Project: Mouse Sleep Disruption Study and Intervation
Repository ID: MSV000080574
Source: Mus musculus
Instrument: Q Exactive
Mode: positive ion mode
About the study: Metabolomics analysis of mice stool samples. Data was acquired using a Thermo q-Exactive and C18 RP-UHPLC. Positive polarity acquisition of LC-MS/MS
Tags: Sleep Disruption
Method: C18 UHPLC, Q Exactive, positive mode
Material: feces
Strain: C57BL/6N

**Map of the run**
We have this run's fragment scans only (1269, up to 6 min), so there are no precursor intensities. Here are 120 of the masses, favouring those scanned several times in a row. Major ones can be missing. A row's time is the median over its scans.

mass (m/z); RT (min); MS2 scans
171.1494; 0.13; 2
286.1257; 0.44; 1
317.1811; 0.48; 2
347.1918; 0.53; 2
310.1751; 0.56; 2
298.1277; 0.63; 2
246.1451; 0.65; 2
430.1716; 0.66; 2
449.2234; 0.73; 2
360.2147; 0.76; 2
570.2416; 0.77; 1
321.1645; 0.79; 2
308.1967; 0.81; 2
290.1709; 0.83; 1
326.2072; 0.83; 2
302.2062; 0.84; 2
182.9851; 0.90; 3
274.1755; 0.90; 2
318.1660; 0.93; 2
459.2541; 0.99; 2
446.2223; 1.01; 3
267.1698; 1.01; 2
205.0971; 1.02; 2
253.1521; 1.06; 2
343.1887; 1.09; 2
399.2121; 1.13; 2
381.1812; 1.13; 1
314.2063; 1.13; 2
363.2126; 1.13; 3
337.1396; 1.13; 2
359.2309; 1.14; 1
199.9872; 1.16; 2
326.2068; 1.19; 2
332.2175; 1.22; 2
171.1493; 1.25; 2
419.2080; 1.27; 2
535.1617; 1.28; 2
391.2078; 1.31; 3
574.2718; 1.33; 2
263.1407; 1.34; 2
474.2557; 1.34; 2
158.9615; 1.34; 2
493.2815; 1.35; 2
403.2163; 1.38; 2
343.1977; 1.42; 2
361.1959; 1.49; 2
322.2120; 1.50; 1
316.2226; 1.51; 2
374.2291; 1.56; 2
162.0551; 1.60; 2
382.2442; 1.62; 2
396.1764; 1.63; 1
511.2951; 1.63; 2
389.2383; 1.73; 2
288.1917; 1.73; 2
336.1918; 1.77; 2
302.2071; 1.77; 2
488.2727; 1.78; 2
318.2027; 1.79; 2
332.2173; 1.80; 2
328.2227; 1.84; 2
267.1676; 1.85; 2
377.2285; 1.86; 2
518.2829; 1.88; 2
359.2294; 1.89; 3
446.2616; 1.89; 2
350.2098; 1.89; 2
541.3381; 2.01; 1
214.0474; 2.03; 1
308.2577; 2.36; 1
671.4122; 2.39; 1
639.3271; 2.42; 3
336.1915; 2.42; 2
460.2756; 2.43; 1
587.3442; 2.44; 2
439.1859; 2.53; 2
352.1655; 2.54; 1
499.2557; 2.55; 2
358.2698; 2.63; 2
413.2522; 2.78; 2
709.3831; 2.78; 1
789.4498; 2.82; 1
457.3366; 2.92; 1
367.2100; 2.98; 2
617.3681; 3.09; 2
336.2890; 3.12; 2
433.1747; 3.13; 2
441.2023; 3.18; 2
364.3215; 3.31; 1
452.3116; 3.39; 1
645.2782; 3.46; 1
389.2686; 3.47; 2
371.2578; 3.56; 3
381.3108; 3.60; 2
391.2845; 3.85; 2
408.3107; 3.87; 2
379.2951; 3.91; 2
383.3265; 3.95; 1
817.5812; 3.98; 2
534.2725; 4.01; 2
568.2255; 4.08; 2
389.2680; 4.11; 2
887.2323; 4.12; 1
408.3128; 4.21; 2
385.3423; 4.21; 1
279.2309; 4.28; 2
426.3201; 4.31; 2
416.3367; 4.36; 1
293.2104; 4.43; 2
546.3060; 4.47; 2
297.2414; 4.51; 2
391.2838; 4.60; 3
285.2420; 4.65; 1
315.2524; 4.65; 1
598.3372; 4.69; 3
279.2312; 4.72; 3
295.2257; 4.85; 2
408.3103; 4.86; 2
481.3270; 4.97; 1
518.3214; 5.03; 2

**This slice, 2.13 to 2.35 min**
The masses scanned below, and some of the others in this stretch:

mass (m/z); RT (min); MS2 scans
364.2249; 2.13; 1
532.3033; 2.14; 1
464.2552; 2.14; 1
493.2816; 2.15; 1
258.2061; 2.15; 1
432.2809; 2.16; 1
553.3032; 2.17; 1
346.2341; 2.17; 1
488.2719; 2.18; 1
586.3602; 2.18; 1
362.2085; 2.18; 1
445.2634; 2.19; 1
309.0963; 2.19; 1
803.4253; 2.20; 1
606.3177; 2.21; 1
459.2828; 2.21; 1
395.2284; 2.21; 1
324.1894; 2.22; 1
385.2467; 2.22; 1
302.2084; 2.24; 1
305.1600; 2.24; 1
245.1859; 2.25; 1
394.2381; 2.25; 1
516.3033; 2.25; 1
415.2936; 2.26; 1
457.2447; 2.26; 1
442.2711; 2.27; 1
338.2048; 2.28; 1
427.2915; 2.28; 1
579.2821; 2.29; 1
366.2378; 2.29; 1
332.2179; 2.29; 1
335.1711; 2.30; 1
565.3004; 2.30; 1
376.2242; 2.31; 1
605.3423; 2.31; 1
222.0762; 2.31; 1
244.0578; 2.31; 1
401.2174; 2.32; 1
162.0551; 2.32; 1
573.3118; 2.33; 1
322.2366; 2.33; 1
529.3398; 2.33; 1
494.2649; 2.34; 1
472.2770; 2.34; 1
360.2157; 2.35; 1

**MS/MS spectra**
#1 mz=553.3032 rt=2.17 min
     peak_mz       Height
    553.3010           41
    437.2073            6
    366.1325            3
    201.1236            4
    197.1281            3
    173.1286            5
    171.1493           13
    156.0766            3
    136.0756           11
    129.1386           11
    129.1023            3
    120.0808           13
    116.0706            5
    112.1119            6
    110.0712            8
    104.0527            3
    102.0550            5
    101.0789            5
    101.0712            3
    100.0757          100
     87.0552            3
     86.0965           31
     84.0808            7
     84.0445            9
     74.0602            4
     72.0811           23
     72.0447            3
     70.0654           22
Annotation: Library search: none. Formula: undetermined. Small ions: 129.1386 C7H17N2+, 112.1119 C7H14N+, 86.0965 C5H12N+, 84.0808 C5H10N+, 84.0445 C4H6NO+, 72.0811 C4H10N+, 70.0654 C4H8N+. Commonly read as 86.0965 (leucine or isoleucine immonium), 70.0654 (proline immonium), though other structures fit.

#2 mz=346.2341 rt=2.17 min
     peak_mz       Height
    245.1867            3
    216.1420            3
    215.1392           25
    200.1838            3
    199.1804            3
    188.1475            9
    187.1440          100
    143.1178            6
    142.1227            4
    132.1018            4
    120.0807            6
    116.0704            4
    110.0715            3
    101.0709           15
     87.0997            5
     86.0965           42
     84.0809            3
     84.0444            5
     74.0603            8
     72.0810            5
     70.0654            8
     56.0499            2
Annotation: Ion C16H32N3O5+, likely [M+H]+ of C16H31N3O5; structure open. Estimated probability 0.96. Class: Polypeptides.
Chance of each structure for C16H31N3O5 [M+H]+:
- Thr-Ile-Ile, CCC(C)C(NC(=O)C(NC(=O)C(N)C(C)O)C(C)CC)C(=O)O: 0.13
- Thr-Ile-Leu, CCC(C)C(NC(=O)C(N)C(C)O)C(=O)NC(CC(C)C)C(=O)O: 0.07
- Thr-Leu-Ile, CCC(C)C(NC(=O)C(CC(C)C)NC(=O)C(N)C(C)O)C(=O)O: 0.05
- none of these: 0.75
Peak formulas, by exact mass:
- 70.0654 C4H8N+
- 72.0810 C4H10N+
- 74.0603 C3H8NO+
- 84.0444 C4H6NO+
- 86.0965 C5H12N+
- 101.0709 C4H9N2O+
- 143.1178 C7H15N2O+
- 187.1440 C9H19N2O2+
- 215.1392 C10H19N2O3+

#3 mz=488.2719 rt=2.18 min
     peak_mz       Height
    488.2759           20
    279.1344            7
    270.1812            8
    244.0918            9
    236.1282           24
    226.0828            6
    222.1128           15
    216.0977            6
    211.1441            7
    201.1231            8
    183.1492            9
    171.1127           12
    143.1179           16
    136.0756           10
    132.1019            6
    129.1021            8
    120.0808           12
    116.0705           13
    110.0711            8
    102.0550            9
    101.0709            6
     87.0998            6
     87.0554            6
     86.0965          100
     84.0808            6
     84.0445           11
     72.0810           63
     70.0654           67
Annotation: Tentative composition C26H38N3O6+. This scan alone may not settle the call. Estimated probability 0.66.
Peak formulas, by exact mass:
- 70.0654 C4H8N+
- 72.0810 C4H10N+
- 84.0445 C4H6NO+
- 84.0808 C5H10N+
- 86.0965 C5H12N+
- 87.0554 C3H7N2O+
- 101.0709 C4H9N2O+
- 102.0550 C4H8NO2+
- 110.0711 C5H8N3+
- 116.0705 C5H10NO2+
- 129.1021 C6H13N2O+
- 132.1019 C6H14NO2+
- 136.0756 C8H10NO+
- 143.1179 C7H15N2O+
- 171.1127 C8H15N2O2+
- 183.1492 C10H19N2O+
- 201.1231 C9H17N2O3+
- 211.1441 C11H19N2O2+
- 216.0977 C8H14N3O4+
- 222.1128 C12H16NO3+
- 226.0828 C9H12N3O4+
- 236.1282 C13H18NO3+
- 244.0918 C9H14N3O5+
- 270.1812 C13H24N3O3+
- 279.1344 C14H19N2O4+
- 488.2759 C26H38N3O6+ precursor

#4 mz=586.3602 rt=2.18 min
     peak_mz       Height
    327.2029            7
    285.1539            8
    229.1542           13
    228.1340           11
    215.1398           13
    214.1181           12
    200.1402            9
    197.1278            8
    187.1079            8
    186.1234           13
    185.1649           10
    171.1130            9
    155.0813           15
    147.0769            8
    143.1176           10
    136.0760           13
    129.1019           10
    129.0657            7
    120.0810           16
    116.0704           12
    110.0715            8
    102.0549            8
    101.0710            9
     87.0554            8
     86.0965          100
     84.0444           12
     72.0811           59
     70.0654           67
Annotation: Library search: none. Formula: undetermined. Small ions: 116.0704 C5H10NO2+, 102.0549 C4H8NO2+, 101.0710 C4H9N2O+, 87.0554 C3H7N2O+, 86.0965 C5H12N+, 84.0444 C4H6NO+, 72.0811 C4H10N+, 70.0654 C4H8N+. Commonly read as 86.0965 (leucine or isoleucine immonium), 70.0654 (proline immonium), though other structures fit.

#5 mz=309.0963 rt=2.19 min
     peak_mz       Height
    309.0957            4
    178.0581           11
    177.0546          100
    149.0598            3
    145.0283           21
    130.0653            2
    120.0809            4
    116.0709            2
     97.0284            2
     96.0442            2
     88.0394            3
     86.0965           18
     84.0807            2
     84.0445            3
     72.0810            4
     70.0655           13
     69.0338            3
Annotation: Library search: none. Formula: undetermined. Mass differences fit C5H8O4 to 177.0546. Small ions: 86.0965 C5H12N+, 70.0655 C4H8N+. Commonly read as 86.0965 (leucine or isoleucine immonium), though other structures fit.

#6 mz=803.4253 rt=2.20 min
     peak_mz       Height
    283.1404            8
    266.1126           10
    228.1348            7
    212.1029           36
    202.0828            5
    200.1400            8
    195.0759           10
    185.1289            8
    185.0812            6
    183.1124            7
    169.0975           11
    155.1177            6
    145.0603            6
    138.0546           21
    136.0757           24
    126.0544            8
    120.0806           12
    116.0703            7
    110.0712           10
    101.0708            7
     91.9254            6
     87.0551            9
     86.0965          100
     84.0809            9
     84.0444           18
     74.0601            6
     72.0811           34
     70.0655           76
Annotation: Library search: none. Formula: undetermined. Small ions: 145.0603 C5H9N2O3+, 116.0703 C5H10NO2+, 101.0708 C4H9N2O+, 87.0551 C3H7N2O+, 86.0965 C5H12N+, 84.0809 C5H10N+, 84.0444 C4H6NO+, 74.0601 C3H8NO+, 72.0811 C4H10N+, 70.0655 C4H8N+. Commonly read as 86.0965 (leucine or isoleucine immonium), 84.0444 (glutamate or glutamine fragment), 70.0655 (proline immonium), though other structures fit.

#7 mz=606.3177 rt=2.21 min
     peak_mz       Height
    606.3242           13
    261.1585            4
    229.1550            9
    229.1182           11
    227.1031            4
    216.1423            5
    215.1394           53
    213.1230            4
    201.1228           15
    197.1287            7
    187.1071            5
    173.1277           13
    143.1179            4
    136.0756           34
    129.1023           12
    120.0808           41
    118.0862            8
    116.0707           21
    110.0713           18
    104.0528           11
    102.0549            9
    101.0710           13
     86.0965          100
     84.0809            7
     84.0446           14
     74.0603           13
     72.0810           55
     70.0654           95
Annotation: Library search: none. Formula: undetermined. Small ions: 118.0862 C5H12NO2+, 116.0707 C5H10NO2+, 102.0549 C4H8NO2+, 101.0710 C4H9N2O+, 86.0965 C5H12N+, 84.0809 C5H10N+, 84.0446 C4H6NO+, 74.0603 C3H8NO+, 72.0810 C4H10N+, 70.0654 C4H8N+. Commonly read as 86.0965 (leucine or isoleucine immonium), 70.0654 (proline immonium), though other structures fit.

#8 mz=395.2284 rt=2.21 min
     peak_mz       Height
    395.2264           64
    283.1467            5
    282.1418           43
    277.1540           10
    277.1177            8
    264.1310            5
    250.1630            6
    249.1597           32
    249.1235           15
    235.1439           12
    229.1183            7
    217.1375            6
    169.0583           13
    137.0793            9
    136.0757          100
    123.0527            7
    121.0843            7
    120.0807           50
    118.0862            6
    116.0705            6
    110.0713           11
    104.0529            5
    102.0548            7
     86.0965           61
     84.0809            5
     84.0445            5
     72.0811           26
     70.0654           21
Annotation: Tentative composition C17H32N4NaO5+. Estimated probability 0.52.
Peak formulas, by exact mass:
- 70.0654 C4H8N+
- 72.0811 C4H10N+
- 84.0445 C4H6NO+
- 84.0809 C5H10N+
- 86.0965 C5H12N+
- 102.0548 C4H8NO2+
- 110.0713 C5H8N3+
- 116.0705 C5H10NO2+
- 118.0862 C5H12NO2+
- 123.0527 C4H8N2NaO+
- 136.0757 C8H10NO+
- 169.0583 C5H10N2NaO3+
- 249.1597 C14H21N2O2+
- 264.1310 C11H19N3NaO3+
- 277.1177 C12H18N2NaO4+
- 282.1418 C11H21N3NaO4+
- 395.2264 C17H32N4NaO5+ precursor

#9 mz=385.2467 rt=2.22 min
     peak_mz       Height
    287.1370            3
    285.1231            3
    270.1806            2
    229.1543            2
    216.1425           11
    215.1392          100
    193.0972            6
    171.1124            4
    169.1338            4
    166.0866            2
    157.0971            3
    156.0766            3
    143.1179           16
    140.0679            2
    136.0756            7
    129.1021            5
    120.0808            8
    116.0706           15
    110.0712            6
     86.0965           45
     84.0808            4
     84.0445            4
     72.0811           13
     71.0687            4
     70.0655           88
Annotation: Ion C18H33N4O5+, likely [M+H]+ of C18H32N4O5; structure open. Estimated probability 0.84. Class: Polypeptides. This scan alone may not settle the call.
Peak formulas, by exact mass:
- 70.0655 C4H8N+
- 72.0811 C4H10N+
- 84.0445 C4H6NO+
- 86.0965 C5H12N+
- 110.0712 C5H8N3+
- 116.0706 C5H10NO2+
- 129.1021 C6H13N2O+
- 136.0756 C8H10NO+
- 143.1179 C7H15N2O+
- 169.1338 C9H17N2O+
- 193.0972 C10H13N2O2+
- 215.1392 C10H19N2O3+

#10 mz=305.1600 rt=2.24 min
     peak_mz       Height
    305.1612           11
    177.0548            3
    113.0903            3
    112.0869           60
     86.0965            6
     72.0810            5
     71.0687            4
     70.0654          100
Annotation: Tentative composition C15H21N4O3+. Estimated probability 0.54.
Chance of each structure for C15H20N4O3 [M+H]+:
- COc1cc(C=CC(=O)NC2CCCN2C(=N)N)ccc1O (in silico): 0.13
- none of these: 0.87
Peak formulas, by exact mass:
- 70.0654 C4H8N+
- 72.0810 C4H10N+
- 86.0965 C5H12N+
- 112.0869 C5H10N3+
- 305.1612 C15H21N4O3+ precursor

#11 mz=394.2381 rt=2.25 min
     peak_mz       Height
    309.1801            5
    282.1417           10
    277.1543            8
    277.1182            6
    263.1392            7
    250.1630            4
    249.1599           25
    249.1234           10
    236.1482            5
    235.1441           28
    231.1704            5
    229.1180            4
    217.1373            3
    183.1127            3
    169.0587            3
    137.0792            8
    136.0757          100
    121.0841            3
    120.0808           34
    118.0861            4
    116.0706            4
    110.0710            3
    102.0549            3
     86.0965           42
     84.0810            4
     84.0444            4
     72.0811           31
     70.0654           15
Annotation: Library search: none. Formula: undetermined. Small ions: 86.0965 C5H12N+, 72.0811 C4H10N+, 70.0654 C4H8N+. Commonly read as 86.0965 (leucine or isoleucine immonium), 70.0654 (proline immonium), though other structures fit.

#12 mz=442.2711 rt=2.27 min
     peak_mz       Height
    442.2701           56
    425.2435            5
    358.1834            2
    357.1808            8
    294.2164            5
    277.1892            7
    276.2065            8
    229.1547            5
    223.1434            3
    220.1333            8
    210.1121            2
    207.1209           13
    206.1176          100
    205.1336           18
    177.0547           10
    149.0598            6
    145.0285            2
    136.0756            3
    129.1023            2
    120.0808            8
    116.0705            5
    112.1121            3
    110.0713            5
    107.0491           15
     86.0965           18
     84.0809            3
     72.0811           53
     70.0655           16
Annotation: Ion C25H36N3O4+, likely [M+H]+ of C25H35N3O4; structure open. Estimated probability 0.84. Class: Phenols.
Chance of each structure for C25H35N3O4 [M+H]+:
- NCCCCN(CCCNC(=O)CCc1ccc(O)cc1)C(=O)CCc1ccc(O)cc1 (in silico): 0.09
- O=C(CCc1ccc(O)cc1)NCCCCNCCCNC(=O)CCc1ccc(O)cc1 (in silico): 0.05
- none of these: 0.86
Peak formulas, by exact mass:
- 70.0655 C4H8N+
- 72.0811 C4H10N+
- 86.0965 C5H12N+
- 107.0491 C7H7O+
- 110.0713 C5H8N3+
- 116.0705 C5H10NO2+
- 149.0598 C9H9O2+
- 177.0547 C10H9O3+
- 205.1336 C12H17N2O+
- 206.1176 C12H16NO2+
- 220.1333 C13H18NO2+
- 229.1547 C11H21N2O3+
- 276.2065 C16H26N3O+
- 277.1892 C16H25N2O2+
- 294.2164 C16H28N3O2+
- 357.1808 C20H25N2O4+ loss of C5H11N
- 425.2435 C25H33N2O4+ loss of NH3
- 442.2701 C25H36N3O4+ precursor

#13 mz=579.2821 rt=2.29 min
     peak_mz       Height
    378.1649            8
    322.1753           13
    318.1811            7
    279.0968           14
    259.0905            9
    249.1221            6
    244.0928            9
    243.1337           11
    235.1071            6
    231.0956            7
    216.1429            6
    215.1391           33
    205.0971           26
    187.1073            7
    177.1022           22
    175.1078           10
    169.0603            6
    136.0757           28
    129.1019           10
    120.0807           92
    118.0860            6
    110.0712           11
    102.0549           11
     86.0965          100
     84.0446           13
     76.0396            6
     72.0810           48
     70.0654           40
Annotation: Tentative composition C25H41N5NaO9+. What was isolated is the M+1 isotope of that ion. Estimated probability 0.51.

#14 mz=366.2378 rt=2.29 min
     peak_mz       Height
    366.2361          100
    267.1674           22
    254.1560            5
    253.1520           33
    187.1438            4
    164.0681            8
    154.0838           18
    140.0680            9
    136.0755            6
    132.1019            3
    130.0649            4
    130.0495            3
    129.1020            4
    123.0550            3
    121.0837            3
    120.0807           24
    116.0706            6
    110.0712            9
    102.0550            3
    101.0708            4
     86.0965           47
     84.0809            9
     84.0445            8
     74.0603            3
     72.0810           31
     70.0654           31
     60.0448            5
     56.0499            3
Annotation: Ion C17H33N3NaO4+, likely [M+Na]+ of C17H33N3O4; structure open. Estimated probability 0.72.
Peak formulas, by exact mass:
- 56.0499 C3H6N+
- 60.0448 C2H6NO+
- 70.0654 C4H8N+
- 72.0810 C4H10N+
- 74.0603 C3H8NO+
- 84.0445 C4H6NO+
- 84.0809 C5H10N+
- 86.0965 C5H12N+
- 101.0708 C4H9N2O+
- 102.0550 C4H8NO2+
- 110.0712 C5H8N3+
- 116.0706 C5H10NO2+
- 123.0550 C6H7N2O+
- 129.1020 C6H13N2O+
- 130.0495 C5H8NO3+
- 130.0649 C9H8N+
- 132.1019 C6H14NO2+
- 136.0755 C8H10NO+
- 140.0680 C5H11NNaO2+
- 154.0838 C6H13NNaO2+
- 164.0681 C7H11NNaO2+
- 187.1438 C9H19N2O2+
- 253.1520 C11H22N2NaO3+
- 267.1674 C12H24N2NaO3+ loss of C5H9NO
- 366.2361 C17H33N3NaO4+ precursor

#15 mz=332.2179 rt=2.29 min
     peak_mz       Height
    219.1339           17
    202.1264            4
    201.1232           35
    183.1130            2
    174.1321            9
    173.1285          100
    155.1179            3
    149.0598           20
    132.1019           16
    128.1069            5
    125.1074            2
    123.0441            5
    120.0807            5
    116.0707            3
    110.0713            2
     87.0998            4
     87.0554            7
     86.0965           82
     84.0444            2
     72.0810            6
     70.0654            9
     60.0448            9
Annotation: Ion C15H30N3O5+, likely [M+H]+ of C15H29N3O5; structure open. Estimated probability 0.96. Class: Carboxylic acids and derivatives.
Chance of each structure for C15H29N3O5 [M+H]+:
- Ser-Ile-Ile, CCC(C)C(NC(=O)C(NC(=O)C(N)CO)C(C)CC)C(=O)O: 0.16
- Ser-Ile-Leu, CCC(C)C(NC(=O)C(N)CO)C(=O)NC(CC(C)C)C(=O)O: 0.10
- Ser-Leu-Leu, CC(C)CC(NC(=O)C(CC(C)C)NC(=O)C(N)CO)C(=O)O: 0.04
- Ser-Leu-Ile, CCC(C)C(NC(=O)C(CC(C)C)NC(=O)C(N)CO)C(=O)O: 0.04
- none of these: 0.66
Peak formulas, by exact mass:
- 60.0448 C2H6NO+
- 70.0654 C4H8N+
- 72.0810 C4H10N+
- 86.0965 C5H12N+
- 87.0554 C3H7N2O+
- 123.0441 C7H7O2+
- 128.1069 C7H14NO+
- 132.1019 C6H14NO2+
- 149.0598 C9H9O2+
- 173.1285 C8H17N2O2+
- 201.1232 C9H17N2O3+
- 219.1339 C9H19N2O4+

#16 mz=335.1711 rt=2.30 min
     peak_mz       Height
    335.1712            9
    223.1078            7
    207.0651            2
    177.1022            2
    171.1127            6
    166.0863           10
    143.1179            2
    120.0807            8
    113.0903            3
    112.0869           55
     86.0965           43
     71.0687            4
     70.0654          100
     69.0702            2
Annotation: Tentative composition C16H23N4O4+. Estimated probability 0.66.
Peak formulas, by exact mass:
- 70.0654 C4H8N+
- 86.0965 C5H12N+
- 112.0869 C5H10N3+
- 166.0863 C9H12NO2+
- 171.1127 C8H15N2O2+
- 223.1078 C11H15N2O3+
- 335.1712 C16H23N4O4+ precursor

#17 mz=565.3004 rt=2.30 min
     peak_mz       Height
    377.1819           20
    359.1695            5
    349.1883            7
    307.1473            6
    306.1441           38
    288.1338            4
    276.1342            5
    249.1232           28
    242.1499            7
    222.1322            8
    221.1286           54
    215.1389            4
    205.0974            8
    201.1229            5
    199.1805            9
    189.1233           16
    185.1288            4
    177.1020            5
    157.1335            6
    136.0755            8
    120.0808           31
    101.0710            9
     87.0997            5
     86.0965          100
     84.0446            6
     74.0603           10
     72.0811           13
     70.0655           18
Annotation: Ion C26H41N6O8+, likely [M+H]+ of C26H40N6O8; structure open. Estimated probability 0.86. Class: Polypeptides. This scan alone may not settle the call.
Peak formulas, by exact mass:
- 70.0655 C4H8N+
- 72.0811 C4H10N+
- 74.0603 C3H8NO+
- 84.0446 C4H6NO+
- 86.0965 C5H12N+
- 101.0710 C4H9N2O+
- 136.0755 C8H10NO+
- 157.1335 C8H17N2O+
- 177.1020 C10H13N2O+
- 185.1288 C9H17N2O2+
- 189.1233 C8H17N2O3+
- 199.1805 C11H23N2O+
- 201.1229 C9H17N2O3+
- 205.0974 C11H13N2O2+
- 215.1389 C10H19N2O3+
- 221.1286 C12H17N2O2+
- 242.1499 C11H20N3O3+
- 249.1232 C13H17N2O3+
- 276.1342 C14H18N3O3+
- 288.1338 C15H18N3O3+
- 306.1441 C15H20N3O4+
- 377.1819 C18H25N4O5+

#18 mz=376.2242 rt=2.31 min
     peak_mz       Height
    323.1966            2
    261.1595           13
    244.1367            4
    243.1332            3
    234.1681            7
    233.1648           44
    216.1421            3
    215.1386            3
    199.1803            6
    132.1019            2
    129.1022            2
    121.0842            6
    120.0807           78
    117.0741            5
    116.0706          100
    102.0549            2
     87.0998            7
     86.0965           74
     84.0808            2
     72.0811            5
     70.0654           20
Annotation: [M+H]+ of C20H29N3O4; a weak lead is Leu-Phe-Pro, CC(C)CC(N)C(=O)NC(Cc1ccccc1)C(=O)N1CCCC1C(=O)O or something close to it. Estimated probability 0.52. Class: Carboxylic acids and derivatives.
Chance of each structure for C20H29N3O4 [M+H]+:
- Leu-Phe-Pro, CC(C)CC(N)C(=O)NC(Cc1ccccc1)C(=O)N1CCCC1C(=O)O: 0.25
- Ile-Phe-Pro, CCC(C)C(N)C(=O)NC(Cc1ccccc1)C(=O)N1CCCC1C(=O)O: 0.09
- Phe-Leu-Pro, CC(C)CC(NC(=O)C(N)Cc1ccccc1)C(=O)N1CCCC1C(=O)O: 0.04
- Phe-Ile-Pro, CCC(C)C(NC(=O)C(N)Cc1ccccc1)C(=O)N1CCCC1C(=O)O: 0.04
- none of these: 0.58
Peak formulas, by exact mass:
- 70.0654 C4H8N+
- 72.0811 C4H10N+
- 86.0965 C5H12N+
- 116.0706 C5H10NO2+
- 199.1803 C11H23N2O+
- 233.1648 C14H21N2O+
- 261.1595 C15H21N2O2+

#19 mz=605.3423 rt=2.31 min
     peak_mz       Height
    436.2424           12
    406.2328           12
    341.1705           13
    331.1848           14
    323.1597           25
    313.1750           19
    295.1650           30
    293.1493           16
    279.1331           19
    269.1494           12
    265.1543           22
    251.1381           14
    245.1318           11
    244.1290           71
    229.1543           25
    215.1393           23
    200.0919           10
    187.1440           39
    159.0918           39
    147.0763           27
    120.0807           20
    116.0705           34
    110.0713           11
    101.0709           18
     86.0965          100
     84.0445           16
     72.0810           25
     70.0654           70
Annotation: Ion C27H49N4O11+, likely [M+H]+ of C27H48N4O11; structure open. This scan alone may not settle the call. Estimated probability 0.83.
Peak formulas, by exact mass:
- 70.0654 C4H8N+
- 72.0810 C4H10N+
- 84.0445 C4H6NO+
- 86.0965 C5H12N+
- 101.0709 C4H9N2O+
- 110.0713 C5H8N3+
- 116.0705 C5H10NO2+
- 147.0763 C5H11N2O3+
- 159.0918 C10H11N2+
- 187.1440 C9H19N2O2+
- 200.0919 C9H14NO4+
- 215.1393 C10H19N2O3+
- 229.1543 C11H21N2O3+
- 244.1290 C10H18N3O4+
- 251.1381 C13H19N2O3+
- 265.1543 C14H21N2O3+
- 269.1494 C13H21N2O4+
- 279.1331 C14H19N2O4+
- 293.1493 C15H21N2O4+
- 295.1650 C15H23N2O4+
- 313.1750 C15H25N2O5+
- 323.1597 C16H23N2O5+
- 341.1705 C16H25N2O6+

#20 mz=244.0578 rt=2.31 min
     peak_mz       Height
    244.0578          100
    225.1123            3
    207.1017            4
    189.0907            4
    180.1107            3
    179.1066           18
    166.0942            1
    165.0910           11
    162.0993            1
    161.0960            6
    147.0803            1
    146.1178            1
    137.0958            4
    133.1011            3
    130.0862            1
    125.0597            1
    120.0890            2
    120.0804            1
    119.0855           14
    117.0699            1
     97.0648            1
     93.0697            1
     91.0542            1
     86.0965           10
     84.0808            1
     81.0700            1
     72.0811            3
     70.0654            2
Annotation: Tentative composition C11H11NNaO4+. This ion alone may not settle the call.

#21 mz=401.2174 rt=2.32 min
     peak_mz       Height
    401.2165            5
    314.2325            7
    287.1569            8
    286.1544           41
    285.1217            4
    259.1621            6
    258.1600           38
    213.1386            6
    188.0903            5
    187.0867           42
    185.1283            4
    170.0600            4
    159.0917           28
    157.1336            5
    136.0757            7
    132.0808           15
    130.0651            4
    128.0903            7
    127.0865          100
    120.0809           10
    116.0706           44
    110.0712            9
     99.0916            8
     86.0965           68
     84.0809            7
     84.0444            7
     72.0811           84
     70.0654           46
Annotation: [M+H]+ of C21H28N4O4; a weak lead is CC(C)C(N)C(=O)NC(Cc1c[nH]c2ccccc12)C(=O)N1CCCC1C(=O)O or something close to it. Estimated probability 0.51. Class: Carboxylic acids and derivatives.
Chance of each structure for C21H28N4O4 [M+H]+:
- CC(C)C(N)C(=O)NC(Cc1c[nH]c2ccccc12)C(=O)N1CCCC1C(=O)O: 0.14
- none of these: 0.86
Peak formulas, by exact mass:
- 70.0654 C4H8N+
- 72.0811 C4H10N+
- 84.0444 C4H6NO+
- 84.0809 C5H10N+
- 86.0965 C5H12N+
- 99.0916 C5H11N2+
- 110.0712 C5H8N3+
- 116.0706 C5H10NO2+
- 127.0865 C6H11N2O+
- 130.0651 C9H8N+
- 132.0808 C9H10N+
- 136.0757 C8H10NO+
- 157.1336 C8H17N2O+
- 159.0917 C10H11N2+
- 170.0600 C11H8NO+
- 185.1283 C9H17N2O2+
- 187.0867 C11H11N2O+
- 213.1386 C14H17N2+
- 258.1600 C15H20N3O+
- 285.1217 C16H17N2O3+
- 286.1544 C16H20N3O2+
- 401.2165 C21H29N4O4+ precursor

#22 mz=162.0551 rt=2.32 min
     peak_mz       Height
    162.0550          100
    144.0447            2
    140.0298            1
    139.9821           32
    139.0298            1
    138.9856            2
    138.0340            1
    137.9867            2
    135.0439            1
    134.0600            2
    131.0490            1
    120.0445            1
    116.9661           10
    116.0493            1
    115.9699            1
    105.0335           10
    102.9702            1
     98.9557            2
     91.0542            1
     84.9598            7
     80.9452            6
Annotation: Ion formula C9H8NO2+; adduct and structure open. This scan alone may not settle the call.

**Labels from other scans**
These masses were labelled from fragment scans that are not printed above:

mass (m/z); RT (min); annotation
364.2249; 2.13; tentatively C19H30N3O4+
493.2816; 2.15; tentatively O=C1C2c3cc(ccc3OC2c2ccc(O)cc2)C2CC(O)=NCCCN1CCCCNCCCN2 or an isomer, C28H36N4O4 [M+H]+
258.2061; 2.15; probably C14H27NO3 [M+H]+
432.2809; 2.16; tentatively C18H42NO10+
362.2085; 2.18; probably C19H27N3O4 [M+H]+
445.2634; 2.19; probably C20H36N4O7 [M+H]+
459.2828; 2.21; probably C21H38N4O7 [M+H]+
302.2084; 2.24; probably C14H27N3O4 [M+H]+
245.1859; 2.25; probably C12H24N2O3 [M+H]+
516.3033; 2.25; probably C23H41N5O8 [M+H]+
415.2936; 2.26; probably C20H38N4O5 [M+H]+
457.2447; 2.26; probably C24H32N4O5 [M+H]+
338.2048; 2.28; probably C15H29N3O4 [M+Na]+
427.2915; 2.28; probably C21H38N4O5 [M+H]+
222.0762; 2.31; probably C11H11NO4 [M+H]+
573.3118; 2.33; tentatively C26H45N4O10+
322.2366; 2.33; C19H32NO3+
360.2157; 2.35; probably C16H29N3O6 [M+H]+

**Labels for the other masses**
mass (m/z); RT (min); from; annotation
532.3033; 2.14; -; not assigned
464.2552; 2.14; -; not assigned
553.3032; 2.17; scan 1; not assigned
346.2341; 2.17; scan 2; probably C16H31N3O5 [M+H]+
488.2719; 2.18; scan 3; tentatively C26H38N3O6+
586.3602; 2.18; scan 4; not assigned
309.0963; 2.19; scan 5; not assigned
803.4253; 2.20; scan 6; not assigned
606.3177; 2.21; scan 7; not assigned
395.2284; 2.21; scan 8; tentatively C17H32N4NaO5+
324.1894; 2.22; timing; probably [M+Na]+ of the molecule that gives 302.2084 (C14H27N3O4)
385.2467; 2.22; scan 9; probably C18H32N4O5 [M+H]+
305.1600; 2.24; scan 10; tentatively C15H21N4O3+
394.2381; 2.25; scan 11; not assigned
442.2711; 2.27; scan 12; probably C25H35N3O4 [M+H]+
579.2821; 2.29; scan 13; perhaps an isotope peak of C25H41N5NaO9+
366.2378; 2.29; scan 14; probably C17H33N3O4 [M+Na]+
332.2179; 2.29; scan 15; probably C15H29N3O5 [M+H]+
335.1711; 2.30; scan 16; tentatively C16H23N4O4+
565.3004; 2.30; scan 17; probably C26H40N6O8 [M+H]+
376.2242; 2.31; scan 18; tentatively Leu-Phe-Pro or an isomer, C20H29N3O4 [M+H]+
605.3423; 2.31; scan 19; probably C27H48N4O11 [M+H]+
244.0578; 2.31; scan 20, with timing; probably [M+Na]+ of the molecule that gives 222.0762 (C11H11NO4)
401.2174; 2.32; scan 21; tentatively CC(C)C(N)C(=O)NC(Cc1c[nH]c2ccccc12)C(=O)N1CCCC1C(=O)O or an isomer, C21H28N4O4 [M+H]+
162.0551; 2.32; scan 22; probably C9H8NO2+
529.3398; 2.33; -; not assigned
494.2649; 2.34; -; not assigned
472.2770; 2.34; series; probably a PEG-type polymer or detergent, one of a series with steps of C2H4O

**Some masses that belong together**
- At 2.24 min, 2 masses probably come from one molecule, C14H27N3O4: 302.2084 [M+H]+ and 324.1894 [M+Na]+.
- At 2.31 min, 2 masses probably come from one molecule, C11H11NO4: 222.0762 [M+H]+ and 244.0578 [M+Na]+.